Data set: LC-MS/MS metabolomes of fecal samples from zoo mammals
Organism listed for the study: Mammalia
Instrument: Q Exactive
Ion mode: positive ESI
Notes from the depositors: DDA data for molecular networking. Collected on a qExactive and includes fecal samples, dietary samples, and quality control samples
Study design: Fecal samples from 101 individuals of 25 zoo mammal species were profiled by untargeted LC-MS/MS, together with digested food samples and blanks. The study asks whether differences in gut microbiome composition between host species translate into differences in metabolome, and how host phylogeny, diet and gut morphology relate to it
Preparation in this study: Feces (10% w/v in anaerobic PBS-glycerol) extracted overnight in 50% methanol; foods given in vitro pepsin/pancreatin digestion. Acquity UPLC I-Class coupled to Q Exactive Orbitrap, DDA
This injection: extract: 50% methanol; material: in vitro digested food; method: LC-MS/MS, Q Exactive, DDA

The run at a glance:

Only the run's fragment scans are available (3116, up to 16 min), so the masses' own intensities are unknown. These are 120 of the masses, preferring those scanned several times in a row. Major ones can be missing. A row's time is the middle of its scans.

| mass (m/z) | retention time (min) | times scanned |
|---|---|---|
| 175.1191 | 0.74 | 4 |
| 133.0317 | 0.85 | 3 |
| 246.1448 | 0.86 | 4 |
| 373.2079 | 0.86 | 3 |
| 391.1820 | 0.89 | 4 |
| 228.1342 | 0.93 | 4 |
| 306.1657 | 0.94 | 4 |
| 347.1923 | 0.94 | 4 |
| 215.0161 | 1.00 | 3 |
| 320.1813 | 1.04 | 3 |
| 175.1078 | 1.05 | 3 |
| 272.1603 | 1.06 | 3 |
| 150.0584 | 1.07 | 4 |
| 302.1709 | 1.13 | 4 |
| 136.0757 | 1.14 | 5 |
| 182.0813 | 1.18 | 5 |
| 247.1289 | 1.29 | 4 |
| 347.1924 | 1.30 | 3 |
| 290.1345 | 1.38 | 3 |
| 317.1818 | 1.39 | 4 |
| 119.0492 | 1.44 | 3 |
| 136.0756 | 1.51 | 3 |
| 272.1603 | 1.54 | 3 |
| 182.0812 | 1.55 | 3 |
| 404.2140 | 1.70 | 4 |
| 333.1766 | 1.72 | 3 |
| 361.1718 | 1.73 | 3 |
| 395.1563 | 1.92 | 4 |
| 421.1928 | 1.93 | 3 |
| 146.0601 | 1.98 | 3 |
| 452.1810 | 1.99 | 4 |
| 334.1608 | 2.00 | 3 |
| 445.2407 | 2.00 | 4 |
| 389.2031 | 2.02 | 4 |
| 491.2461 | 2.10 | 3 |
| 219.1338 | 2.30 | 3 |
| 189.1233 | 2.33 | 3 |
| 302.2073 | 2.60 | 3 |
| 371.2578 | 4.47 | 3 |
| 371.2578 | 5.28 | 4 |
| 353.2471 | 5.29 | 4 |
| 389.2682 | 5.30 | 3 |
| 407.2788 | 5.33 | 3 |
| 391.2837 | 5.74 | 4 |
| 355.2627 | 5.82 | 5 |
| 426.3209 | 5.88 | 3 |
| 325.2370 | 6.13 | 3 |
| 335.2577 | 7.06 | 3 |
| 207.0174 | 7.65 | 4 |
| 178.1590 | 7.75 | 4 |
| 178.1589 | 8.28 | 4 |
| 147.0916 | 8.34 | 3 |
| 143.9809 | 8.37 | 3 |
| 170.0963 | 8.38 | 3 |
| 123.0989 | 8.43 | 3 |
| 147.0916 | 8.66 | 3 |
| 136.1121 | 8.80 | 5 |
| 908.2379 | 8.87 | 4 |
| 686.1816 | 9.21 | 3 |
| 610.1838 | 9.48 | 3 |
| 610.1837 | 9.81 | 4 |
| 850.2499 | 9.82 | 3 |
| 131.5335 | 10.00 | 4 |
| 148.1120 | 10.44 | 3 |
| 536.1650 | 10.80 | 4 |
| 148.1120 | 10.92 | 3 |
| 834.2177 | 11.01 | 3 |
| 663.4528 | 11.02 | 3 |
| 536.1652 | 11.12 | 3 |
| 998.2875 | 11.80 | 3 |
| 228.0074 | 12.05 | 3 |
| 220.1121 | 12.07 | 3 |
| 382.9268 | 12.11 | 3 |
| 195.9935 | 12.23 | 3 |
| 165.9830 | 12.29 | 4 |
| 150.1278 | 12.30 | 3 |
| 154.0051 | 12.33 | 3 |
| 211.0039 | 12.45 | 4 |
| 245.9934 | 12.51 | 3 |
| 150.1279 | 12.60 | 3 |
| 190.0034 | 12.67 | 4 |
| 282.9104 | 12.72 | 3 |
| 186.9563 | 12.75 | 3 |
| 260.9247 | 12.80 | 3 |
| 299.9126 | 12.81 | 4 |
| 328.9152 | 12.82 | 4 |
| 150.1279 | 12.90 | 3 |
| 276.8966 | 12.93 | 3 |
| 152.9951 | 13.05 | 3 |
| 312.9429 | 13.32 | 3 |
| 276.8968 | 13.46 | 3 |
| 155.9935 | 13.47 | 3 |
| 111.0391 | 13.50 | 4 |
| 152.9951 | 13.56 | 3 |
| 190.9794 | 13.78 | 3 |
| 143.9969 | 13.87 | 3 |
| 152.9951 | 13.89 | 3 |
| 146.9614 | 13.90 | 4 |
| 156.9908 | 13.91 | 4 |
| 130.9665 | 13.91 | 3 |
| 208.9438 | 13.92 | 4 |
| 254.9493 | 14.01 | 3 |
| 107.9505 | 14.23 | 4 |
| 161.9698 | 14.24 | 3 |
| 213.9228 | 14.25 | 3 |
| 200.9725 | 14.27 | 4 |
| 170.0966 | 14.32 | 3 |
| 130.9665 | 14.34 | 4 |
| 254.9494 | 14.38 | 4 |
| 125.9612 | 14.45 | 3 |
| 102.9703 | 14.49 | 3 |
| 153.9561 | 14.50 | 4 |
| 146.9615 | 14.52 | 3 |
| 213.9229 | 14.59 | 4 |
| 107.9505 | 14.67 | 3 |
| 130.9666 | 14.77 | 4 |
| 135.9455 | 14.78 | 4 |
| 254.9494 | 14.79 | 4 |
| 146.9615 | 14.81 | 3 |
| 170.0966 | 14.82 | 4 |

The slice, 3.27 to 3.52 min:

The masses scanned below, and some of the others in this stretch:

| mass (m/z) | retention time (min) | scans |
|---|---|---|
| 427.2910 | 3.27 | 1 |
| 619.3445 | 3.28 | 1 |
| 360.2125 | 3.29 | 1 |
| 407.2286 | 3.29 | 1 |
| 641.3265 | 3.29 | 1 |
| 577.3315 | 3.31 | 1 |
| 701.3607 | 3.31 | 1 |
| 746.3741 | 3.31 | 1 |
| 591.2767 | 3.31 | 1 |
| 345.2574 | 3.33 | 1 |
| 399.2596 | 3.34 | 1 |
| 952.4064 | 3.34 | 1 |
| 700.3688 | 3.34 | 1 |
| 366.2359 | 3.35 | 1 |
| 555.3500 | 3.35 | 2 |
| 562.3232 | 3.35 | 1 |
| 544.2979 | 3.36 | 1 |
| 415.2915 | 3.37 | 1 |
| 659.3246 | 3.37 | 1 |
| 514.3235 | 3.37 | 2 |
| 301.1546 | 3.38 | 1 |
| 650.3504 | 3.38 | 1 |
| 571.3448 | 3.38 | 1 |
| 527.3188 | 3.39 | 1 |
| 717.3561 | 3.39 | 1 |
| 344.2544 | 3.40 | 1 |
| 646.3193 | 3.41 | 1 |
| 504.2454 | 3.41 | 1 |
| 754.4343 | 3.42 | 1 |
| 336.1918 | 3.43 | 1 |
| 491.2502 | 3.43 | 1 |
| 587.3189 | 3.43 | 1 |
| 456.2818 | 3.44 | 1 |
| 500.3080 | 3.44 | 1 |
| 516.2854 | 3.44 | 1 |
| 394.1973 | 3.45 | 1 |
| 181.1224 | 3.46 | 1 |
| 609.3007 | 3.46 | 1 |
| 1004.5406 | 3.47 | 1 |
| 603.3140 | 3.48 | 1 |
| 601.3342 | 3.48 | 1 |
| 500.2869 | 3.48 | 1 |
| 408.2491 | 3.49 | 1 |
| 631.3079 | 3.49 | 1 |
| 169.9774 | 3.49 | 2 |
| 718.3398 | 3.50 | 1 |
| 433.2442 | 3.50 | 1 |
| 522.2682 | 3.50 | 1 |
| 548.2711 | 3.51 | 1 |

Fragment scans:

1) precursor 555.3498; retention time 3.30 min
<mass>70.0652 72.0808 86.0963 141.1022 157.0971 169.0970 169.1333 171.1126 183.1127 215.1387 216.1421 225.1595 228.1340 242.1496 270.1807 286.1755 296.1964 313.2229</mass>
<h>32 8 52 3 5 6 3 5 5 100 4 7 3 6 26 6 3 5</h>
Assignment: Likely formula C26H46N6O7 ([M+H]+, ion C26H47N6O7+). Class: Polypeptides.
Peak formulas, by exact mass:
- m/z 70.0652 C4H8N+
- m/z 72.0808 C4H10N+
- m/z 86.0963 C5H12N+
- m/z 157.0971 C7H13N2O2+
- m/z 169.0970 C8H13N2O2+
- m/z 171.1126 C8H15N2O2+
- m/z 183.1127 C9H15N2O2+
- m/z 215.1387 C10H19N2O3+
- m/z 225.1595 C12H21N2O2+
- m/z 242.1496 C11H20N3O3+
- m/z 270.1807 C13H24N3O3+
- m/z 286.1755 C13H24N3O4+
- m/z 313.2229 C15H29N4O3+

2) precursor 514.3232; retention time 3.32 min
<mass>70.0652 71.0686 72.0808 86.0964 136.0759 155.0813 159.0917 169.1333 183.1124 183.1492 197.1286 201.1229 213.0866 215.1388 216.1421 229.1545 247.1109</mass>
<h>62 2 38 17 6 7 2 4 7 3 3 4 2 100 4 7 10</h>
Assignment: The ion is C24H44N5O7+. Class: Polypeptides.
Peak formulas, by exact mass:
- m/z 70.0652 C4H8N+
- m/z 72.0808 C4H10N+
- m/z 86.0964 C5H12N+
- m/z 136.0759 C8H10NO+
- m/z 155.0813 C7H11N2O2+
- m/z 169.1333 C9H17N2O+
- m/z 183.1124 C9H15N2O2+
- m/z 201.1229 C9H17N2O3+
- m/z 215.1388 C10H19N2O3+
- m/z 229.1545 C11H21N2O3+
- m/z 247.1109 C18H15O+

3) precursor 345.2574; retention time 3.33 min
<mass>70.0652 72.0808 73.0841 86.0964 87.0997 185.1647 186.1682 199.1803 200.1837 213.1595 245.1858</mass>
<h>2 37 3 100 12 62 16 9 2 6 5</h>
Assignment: Best ion formula, uncertain: C17H34N3O4+. The selected precursor is its M+1 isotope peak.

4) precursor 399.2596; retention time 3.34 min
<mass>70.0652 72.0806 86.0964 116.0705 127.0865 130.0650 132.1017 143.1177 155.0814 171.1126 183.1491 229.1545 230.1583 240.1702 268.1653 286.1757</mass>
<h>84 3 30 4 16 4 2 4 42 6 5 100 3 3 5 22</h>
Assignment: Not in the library, but it fragments like diprotin A (CCC(C)C(N)C(=O)N1CCCC1C(=O)NC(C(=O)O)C(C)CC) offset by +57.0215 = +C2H3NO. Likely C19H34N4O5, observed as [M+H]+. The formula is firmer than the structure.
Peak formulas, by exact mass:
- m/z 70.0652 C4H8N+
- m/z 72.0806 C4H10N+
- m/z 86.0964 C5H12N+
- m/z 116.0705 C5H10NO2+
- m/z 127.0865 C6H11N2O+
- m/z 132.1017 C6H14NO2+
- m/z 143.1177 C7H15N2O+
- m/z 155.0814 C7H11N2O2+
- m/z 183.1491 C10H19N2O+
- m/z 229.1545 C11H21N2O3+ (loss of C8H14N2O2)
- m/z 240.1702 C12H22N3O2+ (loss of C7H13NO3)
- m/z 268.1653 C13H22N3O3+ (loss of C6H13NO2)
- m/z 286.1757 C13H24N3O4+ (loss of C6H11NO)

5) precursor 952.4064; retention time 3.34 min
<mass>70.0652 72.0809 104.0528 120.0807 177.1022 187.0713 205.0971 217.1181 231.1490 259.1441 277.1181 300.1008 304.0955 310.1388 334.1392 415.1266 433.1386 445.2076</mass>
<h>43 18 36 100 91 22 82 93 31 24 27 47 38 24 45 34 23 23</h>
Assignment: Best ion formula, uncertain: C41H62N9O15S+.
Peak formulas, by exact mass:
- m/z 70.0652 C4H8N+
- m/z 72.0809 C4H10N+
- m/z 104.0528 C4H10NS+
- m/z 120.0807 C8H10N+
- m/z 177.1022 C10H13N2O+
- m/z 187.0713 C7H11N2O4+
- m/z 217.1181 C9H17N2O4+
- m/z 231.1490 C14H19N2O+
- m/z 310.1388 C14H20N3O5+

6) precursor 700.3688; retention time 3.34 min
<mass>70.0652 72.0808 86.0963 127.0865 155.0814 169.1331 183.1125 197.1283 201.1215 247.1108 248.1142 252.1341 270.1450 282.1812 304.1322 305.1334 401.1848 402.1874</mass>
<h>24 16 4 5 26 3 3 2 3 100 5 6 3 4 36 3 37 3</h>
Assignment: Likely formula C31H53N7O9S ([M+H]+, ion C31H54N7O9S+).
Peak formulas, by exact mass:
- m/z 70.0652 C4H8N+
- m/z 72.0808 C4H10N+
- m/z 86.0963 C5H12N+
- m/z 127.0865 C6H11N2O+
- m/z 155.0814 C7H11N2O2+
- m/z 252.1341 C12H18N3O3+
Ranked candidates for C31H53N7O9S [M+H]+:
- CSCCC(NC(=O)C1CCCN1C(=O)CNC(=O)C1CCCN1C(=O)C(NC(=O)C(NC(=O)C(N)C(C)C)C(C)O)C(C)C)C(=O)O (in silico), p=16%
- not listed, p=84%

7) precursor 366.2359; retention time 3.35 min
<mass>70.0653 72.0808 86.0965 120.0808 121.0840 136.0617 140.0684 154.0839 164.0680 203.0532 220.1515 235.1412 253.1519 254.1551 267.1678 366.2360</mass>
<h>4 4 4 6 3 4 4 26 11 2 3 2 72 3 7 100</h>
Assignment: Likely formula C17H33N3O4 ([M+Na]+, ion C17H33N3NaO4+).
Peak formulas, by exact mass:
- m/z 70.0653 C4H8N+
- m/z 72.0808 C4H10N+
- m/z 86.0965 C5H12N+
- m/z 120.0808 C8H10N+
- m/z 140.0684 C5H11NNaO2+
- m/z 154.0839 C6H13NNaO2+
- m/z 164.0680 C7H11NNaO2+
- m/z 253.1519 C11H22N2NaO3+ (loss of C6H11NO)
- m/z 267.1678 C12H24N2NaO3+ (loss of C5H9NO)
- m/z 366.2360 C17H33N3NaO4+ (precursor)

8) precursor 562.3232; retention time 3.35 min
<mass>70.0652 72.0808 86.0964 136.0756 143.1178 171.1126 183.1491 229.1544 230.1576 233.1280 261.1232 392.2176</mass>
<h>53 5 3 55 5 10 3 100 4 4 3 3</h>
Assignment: Likely formula C28H43N5O7 ([M+H]+, ion C28H44N5O7+). Class: Polypeptides.
Peak formulas, by exact mass:
- m/z 70.0652 C4H8N+
- m/z 72.0808 C4H10N+
- m/z 136.0756 C8H10NO+
- m/z 143.1178 C7H15N2O+
- m/z 171.1126 C8H15N2O2+
- m/z 229.1544 C11H21N2O3+
- m/z 233.1280 C13H17N2O2+

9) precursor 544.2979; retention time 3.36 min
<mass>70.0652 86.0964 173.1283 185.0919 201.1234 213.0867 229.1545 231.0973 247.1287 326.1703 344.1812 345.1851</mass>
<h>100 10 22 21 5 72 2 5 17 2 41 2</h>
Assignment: Likely formula C24H41N5O9 ([M+H]+, ion C24H42N5O9+).
Peak formulas, by exact mass:
- m/z 70.0652 C4H8N+
- m/z 86.0964 C5H12N+
- m/z 173.1283 C8H17N2O2+
- m/z 185.0919 C8H13N2O3+
- m/z 201.1234 C9H17N2O3+
- m/z 213.0867 C9H13N2O4+
- m/z 231.0973 C9H15N2O5+
- m/z 247.1287 C10H19N2O5+
- m/z 344.1812 C15H26N3O6+

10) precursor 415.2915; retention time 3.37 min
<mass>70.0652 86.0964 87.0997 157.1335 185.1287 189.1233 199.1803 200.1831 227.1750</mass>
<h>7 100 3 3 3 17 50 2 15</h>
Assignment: Likely formula C20H38N4O5 ([M+H]+, ion C20H39N4O5+). Class: Polypeptides.
Peak formulas, by exact mass:
- m/z 70.0652 C4H8N+
- m/z 86.0964 C5H12N+
- m/z 189.1233 C8H17N2O3+
- m/z 199.1803 C11H23N2O+
- m/z 227.1750 C12H23N2O2+ (loss of C8H16N2O3)

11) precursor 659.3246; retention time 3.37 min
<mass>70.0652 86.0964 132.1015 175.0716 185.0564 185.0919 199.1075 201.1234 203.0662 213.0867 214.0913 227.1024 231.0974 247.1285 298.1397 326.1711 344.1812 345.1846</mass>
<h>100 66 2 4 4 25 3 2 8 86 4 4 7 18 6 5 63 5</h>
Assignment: The ion is C28H47N6O12+.
Peak formulas, by exact mass:
- m/z 70.0652 C4H8N+
- m/z 86.0964 C5H12N+
- m/z 185.0919 C8H13N2O3+
- m/z 203.0662 C7H11N2O5+
- m/z 213.0867 C9H13N2O4+
- m/z 227.1024 C10H15N2O4+
- m/z 231.0974 C9H15N2O5+
- m/z 247.1285 C10H19N2O5+
- m/z 298.1397 C13H20N3O5+
- m/z 326.1711 C15H24N3O5+
- m/z 344.1812 C15H26N3O6+

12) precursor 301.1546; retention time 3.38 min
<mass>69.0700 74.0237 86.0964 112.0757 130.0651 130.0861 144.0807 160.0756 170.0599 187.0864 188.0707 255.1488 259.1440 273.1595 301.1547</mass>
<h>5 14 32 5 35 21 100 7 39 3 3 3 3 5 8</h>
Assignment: The ion is C17H21N2O3+.
Peak formulas, by exact mass:
- m/z 69.0700 C5H9+
- m/z 74.0237 C2H4NO2+
- m/z 86.0964 C5H12N+
- m/z 112.0757 C6H10NO+ (loss of C11H11NO2)
- m/z 130.0651 C9H8N+ (loss of C8H13NO3)
- m/z 130.0861 C6H12NO2+ (loss of C11H9NO)
- m/z 144.0807 C10H10N+ (loss of C7H11NO3)
- m/z 160.0756 C10H10NO+ (loss of C7H11NO2)
- m/z 170.0599 C11H8NO+ (loss of C6H13NO2)
- m/z 273.1595 C16H21N2O2+ (loss of CO)
- m/z 301.1547 C17H21N2O3+ (precursor)

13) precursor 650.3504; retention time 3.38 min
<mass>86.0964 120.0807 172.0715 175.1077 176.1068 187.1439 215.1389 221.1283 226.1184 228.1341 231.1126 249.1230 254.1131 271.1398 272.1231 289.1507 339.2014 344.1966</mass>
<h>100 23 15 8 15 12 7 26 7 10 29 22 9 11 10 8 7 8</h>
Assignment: Likely formula C30H47N7O9 ([M+H]+, ion C30H48N7O9+). Class: Polypeptides.
Peak formulas, by exact mass:
- m/z 86.0964 C5H12N+
- m/z 120.0807 C8H10N+
- m/z 172.0715 C6H10N3O3+
- m/z 175.1077 C7H15N2O3+
- m/z 176.1068 C11H14NO+
- m/z 187.1439 C9H19N2O2+
- m/z 215.1389 C10H19N2O3+
- m/z 221.1283 C12H17N2O2+
- m/z 226.1184 C10H16N3O3+
- m/z 228.1341 C10H18N3O3+
- m/z 231.1126 C13H15N2O2+
- m/z 249.1230 C13H17N2O3+
- m/z 254.1131 C11H16N3O4+
- m/z 271.1398 C11H19N4O4+
- m/z 272.1231 C11H18N3O5+
- m/z 289.1507 C11H21N4O5+
- m/z 344.1966 C19H26N3O3+
Ranked candidates for C30H47N7O9 [M+H]+:
- CCC(C)C(NC(=O)C(NC(=O)C(N)Cc1ccccc1)C(C)O)C(=O)NC(CC(N)=O)C(=O)NCC(=O)NC(C(=O)O)C(C)C (in silico), p=10%
- not listed, p=90%

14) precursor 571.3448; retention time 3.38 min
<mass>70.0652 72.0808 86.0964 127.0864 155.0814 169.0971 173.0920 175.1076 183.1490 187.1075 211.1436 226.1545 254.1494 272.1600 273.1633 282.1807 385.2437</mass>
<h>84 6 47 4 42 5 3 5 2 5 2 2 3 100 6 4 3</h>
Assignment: Best ion formula, uncertain: C26H47N6O8+. Another ion of the same compound would help confirm this.
Peak formulas, by exact mass:
- m/z 70.0652 C4H8N+
- m/z 72.0808 C4H10N+
- m/z 86.0964 C5H12N+
- m/z 155.0814 C7H11N2O2+
- m/z 169.0971 C8H13N2O2+
- m/z 175.1076 C7H15N2O3+
- m/z 187.1075 C8H15N2O3+
- m/z 272.1600 C12H22N3O4+

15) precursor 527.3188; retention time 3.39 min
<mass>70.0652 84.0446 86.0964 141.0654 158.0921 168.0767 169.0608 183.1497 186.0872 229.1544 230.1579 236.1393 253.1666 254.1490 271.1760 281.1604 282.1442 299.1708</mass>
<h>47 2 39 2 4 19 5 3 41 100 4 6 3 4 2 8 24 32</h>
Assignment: Likely formula C24H42N6O7 ([M+H]+, ion C24H43N6O7+). Class: Polypeptides.
Peak formulas, by exact mass:
- m/z 70.0652 C4H8N+
- m/z 86.0964 C5H12N+
- m/z 158.0921 C6H12N3O2+
- m/z 168.0767 C7H10N3O2+
- m/z 169.0608 C7H9N2O3+
- m/z 186.0872 C7H12N3O3+
- m/z 229.1544 C11H21N2O3+
- m/z 236.1393 C12H18N3O2+
- m/z 281.1604 C13H21N4O3+
- m/z 282.1442 C13H20N3O4+
- m/z 299.1708 C13H23N4O4+

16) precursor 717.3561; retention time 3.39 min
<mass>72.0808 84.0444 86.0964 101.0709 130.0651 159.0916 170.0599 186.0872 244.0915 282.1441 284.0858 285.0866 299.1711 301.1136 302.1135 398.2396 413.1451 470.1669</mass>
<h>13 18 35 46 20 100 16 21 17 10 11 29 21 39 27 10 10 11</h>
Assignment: Likely formula C33H48N8O10 ([M+H]+, ion C33H49N8O10+). Class: Polypeptides.
Peak formulas, by exact mass:
- m/z 72.0808 C4H10N+
- m/z 84.0444 C4H6NO+
- m/z 86.0964 C5H12N+
- m/z 101.0709 C4H9N2O+
- m/z 130.0651 C9H8N+
- m/z 159.0916 C10H11N2+
- m/z 170.0599 C11H8NO+
- m/z 186.0872 C7H12N3O3+
- m/z 244.0915 C7H12N6O4+•
- m/z 282.1441 C13H20N3O4+
- m/z 285.0866 C15H13N2O4+
- m/z 299.1711 C13H23N4O4+
- m/z 302.1135 C15H16N3O4+
- m/z 470.1669 C22H24N5O7+
Ranked candidates for C33H48N8O10 [M+H]+:
- CC(C)CC(NC(=O)CNC(=O)C(CCC(N)=O)NC(=O)C(CC(=O)O)NC(=O)C(N)Cc1c[nH]c2ccccc12)C(=O)NC(C(=O)O)C(C)C (in silico), p=12%
- not listed, p=88%

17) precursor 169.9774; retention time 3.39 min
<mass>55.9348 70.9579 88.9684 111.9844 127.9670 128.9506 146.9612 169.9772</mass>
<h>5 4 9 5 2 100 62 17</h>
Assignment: Likely inorganic or metal-containing ion.

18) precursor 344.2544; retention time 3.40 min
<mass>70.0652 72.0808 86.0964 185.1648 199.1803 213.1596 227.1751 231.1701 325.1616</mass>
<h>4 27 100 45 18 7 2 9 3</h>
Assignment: Elutes with scan 7, and the two masses fit one molecule, C17H33N3O4, as [M+Na]+ there and [M+H]+ here. Tentatively Val-Leu-Ile, CCC(C)C(NC(=O)C(CC(C)C)NC(=O)C(N)C(C)C)C(=O)O or a related isomer (C17H33N3O4, [M+H]+). Class: Polypeptides.
Peak formulas, by exact mass:
- m/z 70.0652 C4H8N+
- m/z 72.0808 C4H10N+
- m/z 86.0964 C5H12N+
- m/z 185.1648 C10H21N2O+ (loss of C7H13NO3)
- m/z 199.1803 C11H23N2O+ (loss of C6H11NO3)
- m/z 213.1596 C11H21N2O2+ (loss of C6H13NO2)
- m/z 231.1701 C11H23N2O3+ (loss of C6H11NO)

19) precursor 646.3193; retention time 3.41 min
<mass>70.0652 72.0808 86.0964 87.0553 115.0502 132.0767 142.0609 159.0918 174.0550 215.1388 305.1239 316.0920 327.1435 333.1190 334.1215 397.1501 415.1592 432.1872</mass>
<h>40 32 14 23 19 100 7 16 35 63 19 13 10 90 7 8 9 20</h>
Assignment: By mass alone: 159.0918 C10H11N2+, 142.0609 C5H8N3O2+, 115.0502 C4H7N2O2+, 87.0553 C3H7N2O+, 86.0964 C5H12N+, 72.0808 C4H10N+, 70.0652 C4H8N+.

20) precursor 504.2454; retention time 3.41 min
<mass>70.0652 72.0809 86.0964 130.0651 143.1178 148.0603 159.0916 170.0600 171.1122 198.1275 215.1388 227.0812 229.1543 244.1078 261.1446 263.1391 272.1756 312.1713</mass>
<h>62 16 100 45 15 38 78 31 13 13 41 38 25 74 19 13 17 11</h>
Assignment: Best ion formula, uncertain: C24H34N5O7+.
Peak formulas, by exact mass:
- m/z 70.0652 C4H8N+
- m/z 72.0809 C4H10N+
- m/z 86.0964 C5H12N+
- m/z 130.0651 C9H8N+
- m/z 143.1178 C7H15N2O+
- m/z 148.0603 C5H10NO4+
- m/z 159.0916 C10H11N2+
- m/z 170.0600 C11H8NO+
- m/z 171.1122 C8H15N2O2+
- m/z 198.1275 C14H16N+
- m/z 215.1388 C10H19N2O3+
- m/z 227.0812 C13H11N2O2+
- m/z 229.1543 C11H21N2O3+
- m/z 244.1078 C13H14N3O2+
- m/z 261.1446 C11H21N2O5+
- m/z 263.1391 C14H19N2O3+
- m/z 272.1756 C16H22N3O+
- m/z 312.1713 C18H22N3O2+ (loss of C6H12N2O5)

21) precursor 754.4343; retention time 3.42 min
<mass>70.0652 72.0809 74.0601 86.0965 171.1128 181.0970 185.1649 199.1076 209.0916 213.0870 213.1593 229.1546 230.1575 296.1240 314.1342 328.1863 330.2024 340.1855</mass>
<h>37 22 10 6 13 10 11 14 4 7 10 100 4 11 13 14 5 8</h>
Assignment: The ion is C35H60N7O11+.
Peak formulas, by exact mass:
- m/z 70.0652 C4H8N+
- m/z 72.0809 C4H10N+
- m/z 74.0601 C3H8NO+
- m/z 86.0965 C5H12N+
- m/z 171.1128 C8H15N2O2+
- m/z 181.0970 C9H13N2O2+
- m/z 185.1649 C10H21N2O+
- m/z 199.1076 C9H15N2O3+
- m/z 209.0916 C10H13N2O3+
- m/z 213.0870 C9H13N2O4+
- m/z 213.1593 C11H21N2O2+
- m/z 229.1546 C11H21N2O3+
- m/z 296.1240 C13H18N3O5+
- m/z 314.1342 C13H20N3O6+
- m/z 328.1863 C15H26N3O5+

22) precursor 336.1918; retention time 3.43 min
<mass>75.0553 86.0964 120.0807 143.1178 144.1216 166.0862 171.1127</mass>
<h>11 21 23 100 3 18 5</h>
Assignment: Likely formula C17H25N3O4 ([M+H]+, ion C17H26N3O4+).
Peak formulas, by exact mass:
- m/z 75.0553 C2H7N2O+
- m/z 86.0964 C5H12N+
- m/z 120.0807 C8H10N+
- m/z 143.1178 C7H15N2O+ (loss of C10H11NO3)
- m/z 166.0862 C9H12NO2+ (loss of C8H14N2O2)
- m/z 171.1127 C8H15N2O2+ (loss of C9H11NO2)
Ranked candidates for C17H25N3O4 [M+H]+:
- Gly-Ile-Phe, CCC(C)C(NC(=O)CN)C(=O)NC(Cc1ccccc1)C(=O)O, p=22%
- Gly-Leu-Phe, CC(C)CC(NC(=O)CN)C(=O)NC(Cc1ccccc1)C(=O)O, p=19%
- not listed, p=59%

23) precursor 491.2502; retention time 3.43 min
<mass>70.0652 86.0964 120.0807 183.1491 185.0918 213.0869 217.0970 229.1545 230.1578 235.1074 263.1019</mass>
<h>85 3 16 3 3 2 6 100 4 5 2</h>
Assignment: The ion is C24H35N4O7+.
Peak formulas, by exact mass:
- m/z 70.0652 C4H8N+
- m/z 120.0807 C8H10N+
- m/z 217.0970 C12H13N2O2+
- m/z 229.1545 C11H21N2O3+
- m/z 235.1074 C12H15N2O3+

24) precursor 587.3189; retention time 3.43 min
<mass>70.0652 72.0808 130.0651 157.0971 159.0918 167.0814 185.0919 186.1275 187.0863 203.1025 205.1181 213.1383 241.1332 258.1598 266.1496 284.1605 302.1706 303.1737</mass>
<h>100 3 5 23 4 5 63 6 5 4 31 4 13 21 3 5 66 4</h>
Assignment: The ion is C29H43N6O7+. Class: Polypeptides.
Peak formulas, by exact mass:
- m/z 70.0652 C4H8N+
- m/z 130.0651 C9H8N+
- m/z 157.0971 C7H13N2O2+
- m/z 159.0918 C10H11N2+
- m/z 167.0814 C8H11N2O2+
- m/z 185.0919 C8H13N2O3+
- m/z 186.1275 C13H16N+
- m/z 187.0863 C11H11N2O+
- m/z 203.1025 C8H15N2O4+
- m/z 205.1181 C8H17N2O4+
- m/z 213.1383 C14H17N2+
- m/z 241.1332 C15H17N2O+
- m/z 258.1598 C15H20N3O+
- m/z 284.1605 C13H22N3O4+
- m/z 302.1706 C13H24N3O5+

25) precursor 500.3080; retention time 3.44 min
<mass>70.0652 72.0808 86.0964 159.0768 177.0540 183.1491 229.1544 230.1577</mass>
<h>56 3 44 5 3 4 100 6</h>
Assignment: The ion is C23H42N5O7+. Class: Polypeptides.
Peak formulas, by exact mass:
- m/z 70.0652 C4H8N+
- m/z 86.0964 C5H12N+
- m/z 159.0768 C6H11N2O3+
- m/z 183.1491 C10H19N2O+
- m/z 229.1544 C11H21N2O3+

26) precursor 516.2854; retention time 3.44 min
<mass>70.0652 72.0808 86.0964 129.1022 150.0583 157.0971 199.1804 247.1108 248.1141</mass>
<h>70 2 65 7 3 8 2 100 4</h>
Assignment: By mass alone: 157.0971 C7H13N2O2+, 129.1022 C6H13N2O+, 86.0964 C5H12N+, 70.0652 C4H8N+.

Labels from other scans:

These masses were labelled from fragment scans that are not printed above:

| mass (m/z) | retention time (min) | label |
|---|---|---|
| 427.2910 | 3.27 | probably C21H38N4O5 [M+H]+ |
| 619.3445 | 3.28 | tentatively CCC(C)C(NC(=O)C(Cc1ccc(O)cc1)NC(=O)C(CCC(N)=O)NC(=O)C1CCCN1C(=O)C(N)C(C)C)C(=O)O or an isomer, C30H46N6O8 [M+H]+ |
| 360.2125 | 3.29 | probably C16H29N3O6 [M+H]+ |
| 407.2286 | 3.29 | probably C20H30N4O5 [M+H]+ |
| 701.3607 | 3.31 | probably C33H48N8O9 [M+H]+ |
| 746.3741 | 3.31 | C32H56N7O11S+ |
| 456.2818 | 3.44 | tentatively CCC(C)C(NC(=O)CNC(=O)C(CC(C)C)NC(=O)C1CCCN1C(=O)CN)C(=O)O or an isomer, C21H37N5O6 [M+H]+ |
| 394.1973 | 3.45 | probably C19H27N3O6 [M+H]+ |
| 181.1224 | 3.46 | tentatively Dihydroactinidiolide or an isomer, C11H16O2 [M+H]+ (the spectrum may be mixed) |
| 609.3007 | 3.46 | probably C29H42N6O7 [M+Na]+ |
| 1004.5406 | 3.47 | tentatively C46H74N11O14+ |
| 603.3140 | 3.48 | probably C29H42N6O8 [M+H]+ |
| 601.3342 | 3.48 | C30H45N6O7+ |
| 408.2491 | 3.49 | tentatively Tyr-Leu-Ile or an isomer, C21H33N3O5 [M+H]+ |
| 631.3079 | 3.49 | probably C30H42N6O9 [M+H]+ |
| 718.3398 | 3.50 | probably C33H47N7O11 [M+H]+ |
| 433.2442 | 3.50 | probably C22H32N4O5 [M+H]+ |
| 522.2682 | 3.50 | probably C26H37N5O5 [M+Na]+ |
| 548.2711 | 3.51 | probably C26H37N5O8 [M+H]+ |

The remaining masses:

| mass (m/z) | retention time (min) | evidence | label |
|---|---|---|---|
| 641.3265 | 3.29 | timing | probably [M+Na]+ of the molecule that gives 619.3445 (C30H46N6O8) |
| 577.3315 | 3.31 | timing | probably [M+Na]+ of the molecule that gives 555.3500 (C26H46N6O7) |
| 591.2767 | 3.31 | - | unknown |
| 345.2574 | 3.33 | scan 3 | perhaps an isotope peak of C17H34N3O4+ |
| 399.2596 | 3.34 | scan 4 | probably C19H34N4O5 [M+H]+ |
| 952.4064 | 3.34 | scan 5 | tentatively C41H62N9O15S+ |
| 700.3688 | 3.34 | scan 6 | probably C31H53N7O9S [M+H]+ |
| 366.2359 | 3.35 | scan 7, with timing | probably [M+Na]+ of the molecule that gives 344.2544 (tentatively Val-Leu-Ile or an isomer) |
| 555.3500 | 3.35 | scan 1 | probably C26H46N6O7 [M+H]+ |
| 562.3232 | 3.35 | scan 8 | probably C28H43N5O7 [M+H]+ |
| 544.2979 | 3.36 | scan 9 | probably C24H41N5O9 [M+H]+ |
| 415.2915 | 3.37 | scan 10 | probably C20H38N4O5 [M+H]+ |
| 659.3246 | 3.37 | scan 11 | C28H47N6O12+ |
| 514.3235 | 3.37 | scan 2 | C24H44N5O7+ |
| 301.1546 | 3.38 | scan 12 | C17H21N2O3+ |
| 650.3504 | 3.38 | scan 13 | probably C30H47N7O9 [M+H]+ |
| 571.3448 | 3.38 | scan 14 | tentatively C26H47N6O8+ |
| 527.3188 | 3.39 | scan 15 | probably C24H42N6O7 [M+H]+ |
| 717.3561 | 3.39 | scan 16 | probably C33H48N8O10 [M+H]+ |
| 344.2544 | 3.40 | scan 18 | tentatively Val-Leu-Ile or an isomer, C17H33N3O4 [M+H]+ |
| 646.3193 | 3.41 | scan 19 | unknown |
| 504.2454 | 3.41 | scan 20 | tentatively C24H34N5O7+ |
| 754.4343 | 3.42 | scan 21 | C35H60N7O11+ |
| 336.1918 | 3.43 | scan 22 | probably C17H25N3O4 [M+H]+ |
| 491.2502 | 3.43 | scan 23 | C24H35N4O7+ |
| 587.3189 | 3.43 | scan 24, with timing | probably [M+H]+ of the molecule that gives 609.3007 (C29H42N6O7) |
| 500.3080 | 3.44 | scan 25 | C23H42N5O7+ |
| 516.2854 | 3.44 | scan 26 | unknown |
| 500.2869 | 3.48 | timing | probably [M+H]+ of the molecule that gives 522.2682 (C26H37N5O5) |
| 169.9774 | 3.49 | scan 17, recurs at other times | probably an inorganic or metal-containing ion (perhaps background, or a peak's tail) |

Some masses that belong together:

- At 3.28 min, 2 masses probably come from one molecule, tentatively CCC(C)C(NC(=O)C(Cc1ccc(O)cc1)NC(=O)C(CCC(N)=O)NC(=O)C1CCCN1C(=O)C(N)C(C)C)C(=O)O or an isomer (C30H46N6O8): 619.3445 [M+H]+ and 641.3265 [M+Na]+.
- At 3.35 min, 2 masses probably come from one molecule, C26H46N6O7: 555.3500 [M+H]+ and 577.3315 [M+Na]+.
- At 3.40 min, 2 masses probably come from one molecule, tentatively Val-Leu-Ile or an isomer (C17H33N3O4): 344.2544 [M+H]+ and 366.2359 [M+Na]+.
- At 3.46 min, 2 masses probably come from one molecule, C29H42N6O7: 609.3007 [M+Na]+ and 587.3189 [M+H]+.
- At 3.50 min, 2 masses probably come from one molecule, C26H37N5O5: 522.2682 [M+Na]+ and 500.2869 [M+H]+.